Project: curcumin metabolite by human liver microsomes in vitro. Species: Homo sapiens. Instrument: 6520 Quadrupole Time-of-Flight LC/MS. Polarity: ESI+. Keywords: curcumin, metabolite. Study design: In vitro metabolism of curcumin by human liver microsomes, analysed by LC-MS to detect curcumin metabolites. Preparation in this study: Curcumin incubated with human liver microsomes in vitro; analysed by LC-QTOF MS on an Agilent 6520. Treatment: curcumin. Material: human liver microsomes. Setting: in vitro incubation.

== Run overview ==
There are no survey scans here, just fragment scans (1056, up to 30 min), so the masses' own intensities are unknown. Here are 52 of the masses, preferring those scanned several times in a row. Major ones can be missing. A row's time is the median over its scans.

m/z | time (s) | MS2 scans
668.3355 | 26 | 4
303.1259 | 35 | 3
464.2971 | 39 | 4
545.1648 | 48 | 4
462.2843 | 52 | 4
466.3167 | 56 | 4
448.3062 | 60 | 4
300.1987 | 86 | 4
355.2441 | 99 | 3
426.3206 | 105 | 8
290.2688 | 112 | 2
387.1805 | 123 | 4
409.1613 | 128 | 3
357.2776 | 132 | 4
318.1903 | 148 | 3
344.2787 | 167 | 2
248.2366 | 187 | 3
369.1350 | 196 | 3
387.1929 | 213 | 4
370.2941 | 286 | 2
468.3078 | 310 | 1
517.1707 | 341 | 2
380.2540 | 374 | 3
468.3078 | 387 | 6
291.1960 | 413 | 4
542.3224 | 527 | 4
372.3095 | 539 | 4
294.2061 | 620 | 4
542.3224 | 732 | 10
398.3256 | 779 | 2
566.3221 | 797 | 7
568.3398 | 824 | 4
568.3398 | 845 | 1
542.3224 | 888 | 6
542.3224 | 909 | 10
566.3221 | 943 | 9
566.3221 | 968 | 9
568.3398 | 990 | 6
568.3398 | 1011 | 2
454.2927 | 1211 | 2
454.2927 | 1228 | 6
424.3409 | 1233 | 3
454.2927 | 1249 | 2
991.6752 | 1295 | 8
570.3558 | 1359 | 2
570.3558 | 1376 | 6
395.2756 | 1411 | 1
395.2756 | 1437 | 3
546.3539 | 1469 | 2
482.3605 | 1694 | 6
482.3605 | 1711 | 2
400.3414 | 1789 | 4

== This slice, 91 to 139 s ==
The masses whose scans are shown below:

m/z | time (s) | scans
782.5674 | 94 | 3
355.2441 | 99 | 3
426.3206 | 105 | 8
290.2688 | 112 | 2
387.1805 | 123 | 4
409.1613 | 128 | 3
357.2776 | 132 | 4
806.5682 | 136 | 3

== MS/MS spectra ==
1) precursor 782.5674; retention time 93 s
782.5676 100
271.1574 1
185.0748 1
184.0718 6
Ion C44H81NO8P+, likely [M+H]+ of C44H80NO8P; structure open.

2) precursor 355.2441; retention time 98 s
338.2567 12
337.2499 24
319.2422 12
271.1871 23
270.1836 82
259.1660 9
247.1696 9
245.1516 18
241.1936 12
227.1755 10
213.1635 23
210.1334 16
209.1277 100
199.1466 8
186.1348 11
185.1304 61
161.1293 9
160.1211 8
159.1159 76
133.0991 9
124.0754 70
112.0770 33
Fragments with one fitting formula: 159.1159 C12H15+. Formula: undetermined. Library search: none.

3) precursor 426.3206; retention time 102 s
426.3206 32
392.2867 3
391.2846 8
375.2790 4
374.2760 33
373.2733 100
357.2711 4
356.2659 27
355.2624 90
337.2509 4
[M+NH4]+ of C24H40O5: cholic acid, CC(CCC(=O)O)C1CCC2C3C(O)CC4CC(O)CCC4(C)C3CC(O)C12C, or an isomer much like it.
Chance of each structure for C24H40O5 [M+NH4]+: cholic acid, CC(CCC(=O)O)C1CCC2C3C(O)CC4CC(O)CCC4(C)C3CC(O)C12C (0.36) | Muricholic acid, CC(CCC(=O)O)C1CCC2C3C(O)C(O)C4CC(O)CCC4(C)C3CCC12C (0.16) | 1,3,12-Trihydroxycholan-24-oic acid, CC(CCC(=O)O)C1CCC2C3CCC4CC(O)CC(O)C4(C)C3CC(O)C12C (0.05) | avicholic acid, CC(CCC(=O)O)C1C(O)CC2C3C(O)CC4CC(O)CCC4(C)C3CCC21C (0.04) | 6a,12a-Dihydroxylithocholic acid, CC(CCC(=O)O)C1CCC2C3CC(O)C4CC(O)CCC4(C)C3CC(O)C12C (0.04) | other (0.35)
Peak assignments: 337.2509: C24H33O+ | 355.2624: C24H35O2+ | 373.2733: C24H37O3+ (loss of 2 H2O + NH3) | 391.2846: C24H39O4+ (loss of H2O + NH3) | 426.3206: C24H44NO5+ (precursor)

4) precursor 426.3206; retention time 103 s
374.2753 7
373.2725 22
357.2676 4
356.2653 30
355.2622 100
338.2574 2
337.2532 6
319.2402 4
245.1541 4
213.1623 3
cholic acid, C24H40O5, [M+NH4]+, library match (level 2). SMILES CC(CCC(=O)O)C1CCC2C3C(O)CC4CC(O)CCC4(C)C3CC(O)C12C.
Peak assignments: 213.1623: C16H21+ | 337.2532: C24H33O+ | 355.2622: C24H35O2+

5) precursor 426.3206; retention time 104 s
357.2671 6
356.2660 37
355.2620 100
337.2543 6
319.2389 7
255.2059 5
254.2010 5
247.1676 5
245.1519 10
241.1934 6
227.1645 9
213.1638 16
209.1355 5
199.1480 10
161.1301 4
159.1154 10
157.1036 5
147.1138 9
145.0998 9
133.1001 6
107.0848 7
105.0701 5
[M+NH4]+ of C24H40O5: cholic acid, CC(CCC(=O)O)C1CCC2C3C(O)CC4CC(O)CCC4(C)C3CC(O)C12C, or an isomer much like it.
Chance of each structure for C24H40O5 [M+NH4]+: cholic acid, CC(CCC(=O)O)C1CCC2C3C(O)CC4CC(O)CCC4(C)C3CC(O)C12C (0.44) | Muricholic acid, CC(CCC(=O)O)C1CCC2C3C(O)C(O)C4CC(O)CCC4(C)C3CCC12C (0.10) | CC(CCC(=O)O)C1C(O)CC2C3C(O)CC4CCCCC4(C)C3CC(O)C21C (0.07) | CC(CCC(=O)O)C1CC(O)C2C3CCC4CC(O)CCC4(C)C3C(O)CC12C (0.05) | 1,3,12-Trihydroxycholan-24-oic acid, CC(CCC(=O)O)C1CCC2C3CCC4CC(O)CC(O)C4(C)C3CC(O)C12C (0.04) | other (0.30)
Peak assignments: 105.0701: C8H9+ | 107.0848: C8H11+ | 133.1001: C10H13+ | 145.0998: C11H13+ | 199.1480: C15H19+ | 213.1638: C16H21+ | 227.1645: C13H23O3+ | 355.2620: C24H35O2+

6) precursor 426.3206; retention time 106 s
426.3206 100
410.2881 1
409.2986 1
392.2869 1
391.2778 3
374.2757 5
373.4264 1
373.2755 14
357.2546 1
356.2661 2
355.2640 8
The ion is C24H44NO5+. A better scan would help confirm this.

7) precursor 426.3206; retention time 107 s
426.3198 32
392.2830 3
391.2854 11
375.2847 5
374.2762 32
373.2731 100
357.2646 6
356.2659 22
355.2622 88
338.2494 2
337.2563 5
[M+NH4]+ of C24H40O5: cholic acid, CC(CCC(=O)O)C1CCC2C3C(O)CC4CC(O)CCC4(C)C3CC(O)C12C, or an isomer much like it. A better scan would help confirm this.
Chance of each structure for C24H40O5 [M+NH4]+: cholic acid, CC(CCC(=O)O)C1CCC2C3C(O)CC4CC(O)CCC4(C)C3CC(O)C12C (0.41) | Muricholic acid, CC(CCC(=O)O)C1CCC2C3C(O)C(O)C4CC(O)CCC4(C)C3CCC12C (0.09) | CC(CCC(=O)O)C1C(O)CC2C3C(O)CC4CCCCC4(C)C3CC(O)C21C (0.06) | CC(CCC(=O)O)C1CC(O)C2C3CCC4CC(O)CCC4(C)C3C(O)CC12C (0.04) | 1,3,12-Trihydroxycholan-24-oic acid, CC(CCC(=O)O)C1CCC2C3CCC4CC(O)CC(O)C4(C)C3CC(O)C12C (0.04) | other (0.36)
Peak assignments: 355.2622: C24H35O2+ | 373.2731: C24H37O3+ (loss of 2 H2O + NH3) | 391.2854: C24H39O4+ (loss of H2O + NH3) | 426.3198: C24H44NO5+ (precursor)

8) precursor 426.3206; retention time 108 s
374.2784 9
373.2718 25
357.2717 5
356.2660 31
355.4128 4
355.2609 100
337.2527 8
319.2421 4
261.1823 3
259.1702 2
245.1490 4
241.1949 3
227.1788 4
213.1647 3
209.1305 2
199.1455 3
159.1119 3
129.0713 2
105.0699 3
[M+NH4]+ of C24H40O5; probably cholic acid, CC(CCC(=O)O)C1CCC2C3C(O)CC4CC(O)CCC4(C)C3CC(O)C12C or a near isomer. A better scan would help confirm this.
Chance of each structure for C24H40O5 [M+NH4]+: cholic acid, CC(CCC(=O)O)C1CCC2C3C(O)CC4CC(O)CCC4(C)C3CC(O)C12C (0.33) | Muricholic acid, CC(CCC(=O)O)C1CCC2C3C(O)C(O)C4CC(O)CCC4(C)C3CCC12C (0.14) | 1,3,12-Trihydroxycholan-24-oic acid, CC(CCC(=O)O)C1CCC2C3CCC4CC(O)CC(O)C4(C)C3CC(O)C12C (0.04) | avicholic acid, CC(CCC(=O)O)C1C(O)CC2C3C(O)CC4CC(O)CCC4(C)C3CCC21C (0.04) | 6a,12a-Dihydroxylithocholic acid, CC(CCC(=O)O)C1CCC2C3CC(O)C4CC(O)CCC4(C)C3CC(O)C12C (0.03) | other (0.42)
Peak assignments: 227.1788: C17H23+ | 337.2527: C24H33O+ | 355.2609: C24H35O2+ | 373.2718: C24H37O3+ (loss of 2 H2O + NH3)

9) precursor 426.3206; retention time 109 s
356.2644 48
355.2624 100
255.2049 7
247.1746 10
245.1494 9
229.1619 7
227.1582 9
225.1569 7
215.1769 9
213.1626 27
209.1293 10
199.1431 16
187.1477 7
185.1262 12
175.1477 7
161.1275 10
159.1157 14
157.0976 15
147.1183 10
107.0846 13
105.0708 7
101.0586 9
[M+NH4]+ of C24H40O5; probably cholic acid, CC(CCC(=O)O)C1CCC2C3C(O)CC4CC(O)CCC4(C)C3CC(O)C12C or a near isomer. A better scan would help confirm this.
Chance of each structure for C24H40O5 [M+NH4]+: cholic acid, CC(CCC(=O)O)C1CCC2C3C(O)CC4CC(O)CCC4(C)C3CC(O)C12C (0.33) | Muricholic acid, CC(CCC(=O)O)C1CCC2C3C(O)C(O)C4CC(O)CCC4(C)C3CCC12C (0.14) | 1,3,12-Trihydroxycholan-24-oic acid, CC(CCC(=O)O)C1CCC2C3CCC4CC(O)CC(O)C4(C)C3CC(O)C12C (0.04) | avicholic acid, CC(CCC(=O)O)C1C(O)CC2C3C(O)CC4CC(O)CCC4(C)C3CCC21C (0.04) | 6a,12a-Dihydroxylithocholic acid, CC(CCC(=O)O)C1CCC2C3CC(O)C4CC(O)CCC4(C)C3CC(O)C12C (0.03) | other (0.42)
Peak assignments: 101.0586: C5H9O2+ | 107.0846: C8H11+ | 159.1157: C12H15+ | 175.1477: C13H19+ | 187.1477: C14H19+ | 213.1626: C16H21+ | 355.2624: C24H35O2+

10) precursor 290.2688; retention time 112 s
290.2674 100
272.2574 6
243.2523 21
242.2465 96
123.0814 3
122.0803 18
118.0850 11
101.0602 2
Ion C16H36NO3+, likely [M+H]+ of C16H35NO3; structure open.
Chance of each structure for C16H35NO3 [M+H]+: N,N-bis(2-hydroxyethyl)dodecan-1-amine oxide, CCCCCCCCCCCC[N+]([O-])(CCO)CCO (0.46) | other (0.54)
Peak assignments: 118.0850: C5H12NO2+ | 122.0803: C4H12NO3+ | 242.2465: C15H32NO+ (loss of CH4O2) | 272.2574: C16H34NO2+ (loss of H2O) | 290.2674: C16H36NO3+ (precursor)

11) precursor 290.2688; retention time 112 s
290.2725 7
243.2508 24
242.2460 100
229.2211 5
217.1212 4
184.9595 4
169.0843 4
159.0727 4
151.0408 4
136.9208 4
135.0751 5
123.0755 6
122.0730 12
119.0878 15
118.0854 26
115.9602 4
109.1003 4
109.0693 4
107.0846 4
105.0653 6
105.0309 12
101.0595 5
Ion formula probably C16H36NO3+.
Peak assignments: 101.0595: C5H9O2+ | 118.0854: C5H12NO2+ | 242.2460: C15H32NO+ (loss of CH4O2)

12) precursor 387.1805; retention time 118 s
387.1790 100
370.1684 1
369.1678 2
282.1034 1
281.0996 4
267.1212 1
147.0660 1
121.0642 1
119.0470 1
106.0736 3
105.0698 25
Ion C22H27O6+, likely [M+H]+ of C22H26O6; structure open.
Chance of each structure for C22H26O6 [M+H]+: Cc1ccc(C2OC3COC(c4ccc(C)cc4)OC3C(C(O)CO)O2)cc1 (0.51) | Cc1ccc(C2OCC(C3OC(c4ccc(C)cc4)OC3C(O)CO)O2)cc1 (0.05) | Cc1ccc(C2OCC(C(O)C(O)C3COC(c4ccc(C)cc4)O3)O2)cc1 (0.04) | other (0.40)
Peak assignments: 105.0698: C8H9+ | 121.0642: C8H9O+ | 267.1212: C14H19O5+ | 281.0996: C14H17O6+ | 369.1678: C22H25O5+ (loss of H2O) | 387.1790: C22H27O6+ (precursor)

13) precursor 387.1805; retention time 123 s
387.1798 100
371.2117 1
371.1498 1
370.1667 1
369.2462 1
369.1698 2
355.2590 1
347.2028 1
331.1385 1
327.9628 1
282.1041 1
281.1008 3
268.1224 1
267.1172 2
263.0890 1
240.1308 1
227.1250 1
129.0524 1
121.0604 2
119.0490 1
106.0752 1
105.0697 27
Tentatively Cc1ccc(C2OC3COC(c4ccc(C)cc4)OC3C(C(O)CO)O2)cc1 (C22H26O6, [M+H]+).
Chance of each structure for C22H26O6 [M+H]+: Cc1ccc(C2OC3COC(c4ccc(C)cc4)OC3C(C(O)CO)O2)cc1 (0.62) | Cc1ccccc1C1OC2COC(c3ccccc3C)OC2C(C(O)CO)O1 (0.03) | other (0.35)
Peak assignments: 105.0697: C8H9+ | 267.1172: C21H15+ | 281.1008: C14H17O6+ | 369.1698: C22H25O5+ (loss of H2O) | 371.1498: C21H23O6+ (loss of CH4) | 387.1798: C22H27O6+ (precursor)

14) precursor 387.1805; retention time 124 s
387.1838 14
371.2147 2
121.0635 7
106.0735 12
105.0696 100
Tentatively Cc1ccc(C2OC3COC(c4ccc(C)cc4)OC3C(C(O)CO)O2)cc1 (C22H26O6, [M+H]+). A better scan would help confirm this.
Chance of each structure for C22H26O6 [M+H]+: Cc1ccc(C2OC3COC(c4ccc(C)cc4)OC3C(C(O)CO)O2)cc1 (0.60) | Cc1ccccc1C1OC2COC(c3ccccc3C)OC2C(C(O)CO)O1 (0.03) | other (0.37)
Peak assignments: 105.0696: C8H9+ | 121.0635: C8H9O+

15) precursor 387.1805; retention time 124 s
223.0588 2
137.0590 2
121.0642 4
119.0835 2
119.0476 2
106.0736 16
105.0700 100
Tentatively Cc1ccc(C2OC3COC(c4ccc(C)cc4)OC3C(C(O)CO)O2)cc1 (C22H26O6, [M+H]+).
Chance of each structure for C22H26O6 [M+H]+: Cc1ccc(C2OC3COC(c4ccc(C)cc4)OC3C(C(O)CO)O2)cc1 (0.50) | Cc1ccc(C2OCC(C3OC(c4ccc(C)cc4)OC3C(O)CO)O2)cc1 (0.05) | Cc1ccc(C2OCC(C(O)C(O)C3COC(c4ccc(C)cc4)O3)O2)cc1 (0.04) | other (0.41)
Peak assignments: 105.0700: C8H9+

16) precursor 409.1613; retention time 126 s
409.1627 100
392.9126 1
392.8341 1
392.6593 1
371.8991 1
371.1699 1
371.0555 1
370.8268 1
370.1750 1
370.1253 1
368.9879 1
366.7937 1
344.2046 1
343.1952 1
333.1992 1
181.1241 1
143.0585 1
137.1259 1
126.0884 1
The ion is C22H26NaO6+. This ion alone may not settle the call.

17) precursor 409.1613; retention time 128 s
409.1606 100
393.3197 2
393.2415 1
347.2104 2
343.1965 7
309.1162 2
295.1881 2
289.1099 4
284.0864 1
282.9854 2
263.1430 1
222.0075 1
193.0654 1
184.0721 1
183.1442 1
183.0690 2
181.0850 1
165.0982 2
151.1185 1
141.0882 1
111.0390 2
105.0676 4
The ion is C22H26NaO6+. This ion alone may not settle the call.

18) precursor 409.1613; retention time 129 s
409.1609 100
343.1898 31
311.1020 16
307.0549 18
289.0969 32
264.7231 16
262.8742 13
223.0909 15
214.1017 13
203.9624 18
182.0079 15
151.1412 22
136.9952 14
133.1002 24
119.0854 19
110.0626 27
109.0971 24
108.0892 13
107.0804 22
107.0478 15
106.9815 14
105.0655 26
Ion formula probably C22H26NaO6+. This ion alone may not settle the call. Some main peaks are unassigned, so the spectrum may be mixed.

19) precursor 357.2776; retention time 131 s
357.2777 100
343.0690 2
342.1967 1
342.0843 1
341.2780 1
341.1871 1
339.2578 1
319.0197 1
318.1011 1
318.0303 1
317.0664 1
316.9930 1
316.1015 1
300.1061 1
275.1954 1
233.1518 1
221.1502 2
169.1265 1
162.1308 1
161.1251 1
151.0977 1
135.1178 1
Ion formula probably C24H37O2+. A better scan would help confirm this.

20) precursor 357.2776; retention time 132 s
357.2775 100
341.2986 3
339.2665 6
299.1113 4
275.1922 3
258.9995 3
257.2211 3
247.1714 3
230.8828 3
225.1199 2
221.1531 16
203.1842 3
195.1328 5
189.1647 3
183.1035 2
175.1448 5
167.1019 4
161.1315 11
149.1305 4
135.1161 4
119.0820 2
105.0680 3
Ion formula probably C24H37O2+.

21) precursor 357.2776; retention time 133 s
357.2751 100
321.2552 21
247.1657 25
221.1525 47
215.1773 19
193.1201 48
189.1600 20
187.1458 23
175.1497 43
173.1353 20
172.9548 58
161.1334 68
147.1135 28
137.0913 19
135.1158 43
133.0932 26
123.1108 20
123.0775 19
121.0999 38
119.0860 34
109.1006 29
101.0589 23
Precursor loses 2 H2O to 321.2552. Fragments with one fitting formula: 135.1158 C10H15+, 119.0860 C9H11+, 109.1006 C8H13+. Formula: undetermined. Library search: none.

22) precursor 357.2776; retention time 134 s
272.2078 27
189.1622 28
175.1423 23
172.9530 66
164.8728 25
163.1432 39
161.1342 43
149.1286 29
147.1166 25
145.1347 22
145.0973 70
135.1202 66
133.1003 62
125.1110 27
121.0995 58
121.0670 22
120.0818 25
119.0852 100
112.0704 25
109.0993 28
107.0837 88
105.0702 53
Fragments with one fitting formula: 147.1166 C11H15+, 133.1003 C10H13+, 119.0852 C9H11+, 105.0702 C8H9+. Formula: undetermined. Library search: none.

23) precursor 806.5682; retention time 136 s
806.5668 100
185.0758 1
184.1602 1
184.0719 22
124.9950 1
Probably PC 38:6, C46H80NO8P, as [M+H]+.

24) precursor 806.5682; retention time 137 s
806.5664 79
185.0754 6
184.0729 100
The ion is C46H81NO8P+.

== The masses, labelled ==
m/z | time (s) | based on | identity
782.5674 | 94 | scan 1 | probably C44H80NO8P [M+H]+
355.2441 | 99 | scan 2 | unknown
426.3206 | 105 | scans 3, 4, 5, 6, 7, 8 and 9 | cholic acid or an isomer, C24H40O5 [M+NH4]+
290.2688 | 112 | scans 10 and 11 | probably C16H35NO3 [M+H]+
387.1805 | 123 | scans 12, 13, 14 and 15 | tentatively Cc1ccc(C2OC3COC(c4ccc(C)cc4)OC3C(C(O)CO)O2)cc1, C22H26O6 [M+H]+
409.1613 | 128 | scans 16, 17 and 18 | probably C22H26NaO6+
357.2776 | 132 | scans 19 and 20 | tentatively C24H37O2+
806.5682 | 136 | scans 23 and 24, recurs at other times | likely PC 38:6, C46H80NO8P [M+H]+ (perhaps background, or a peak's tail)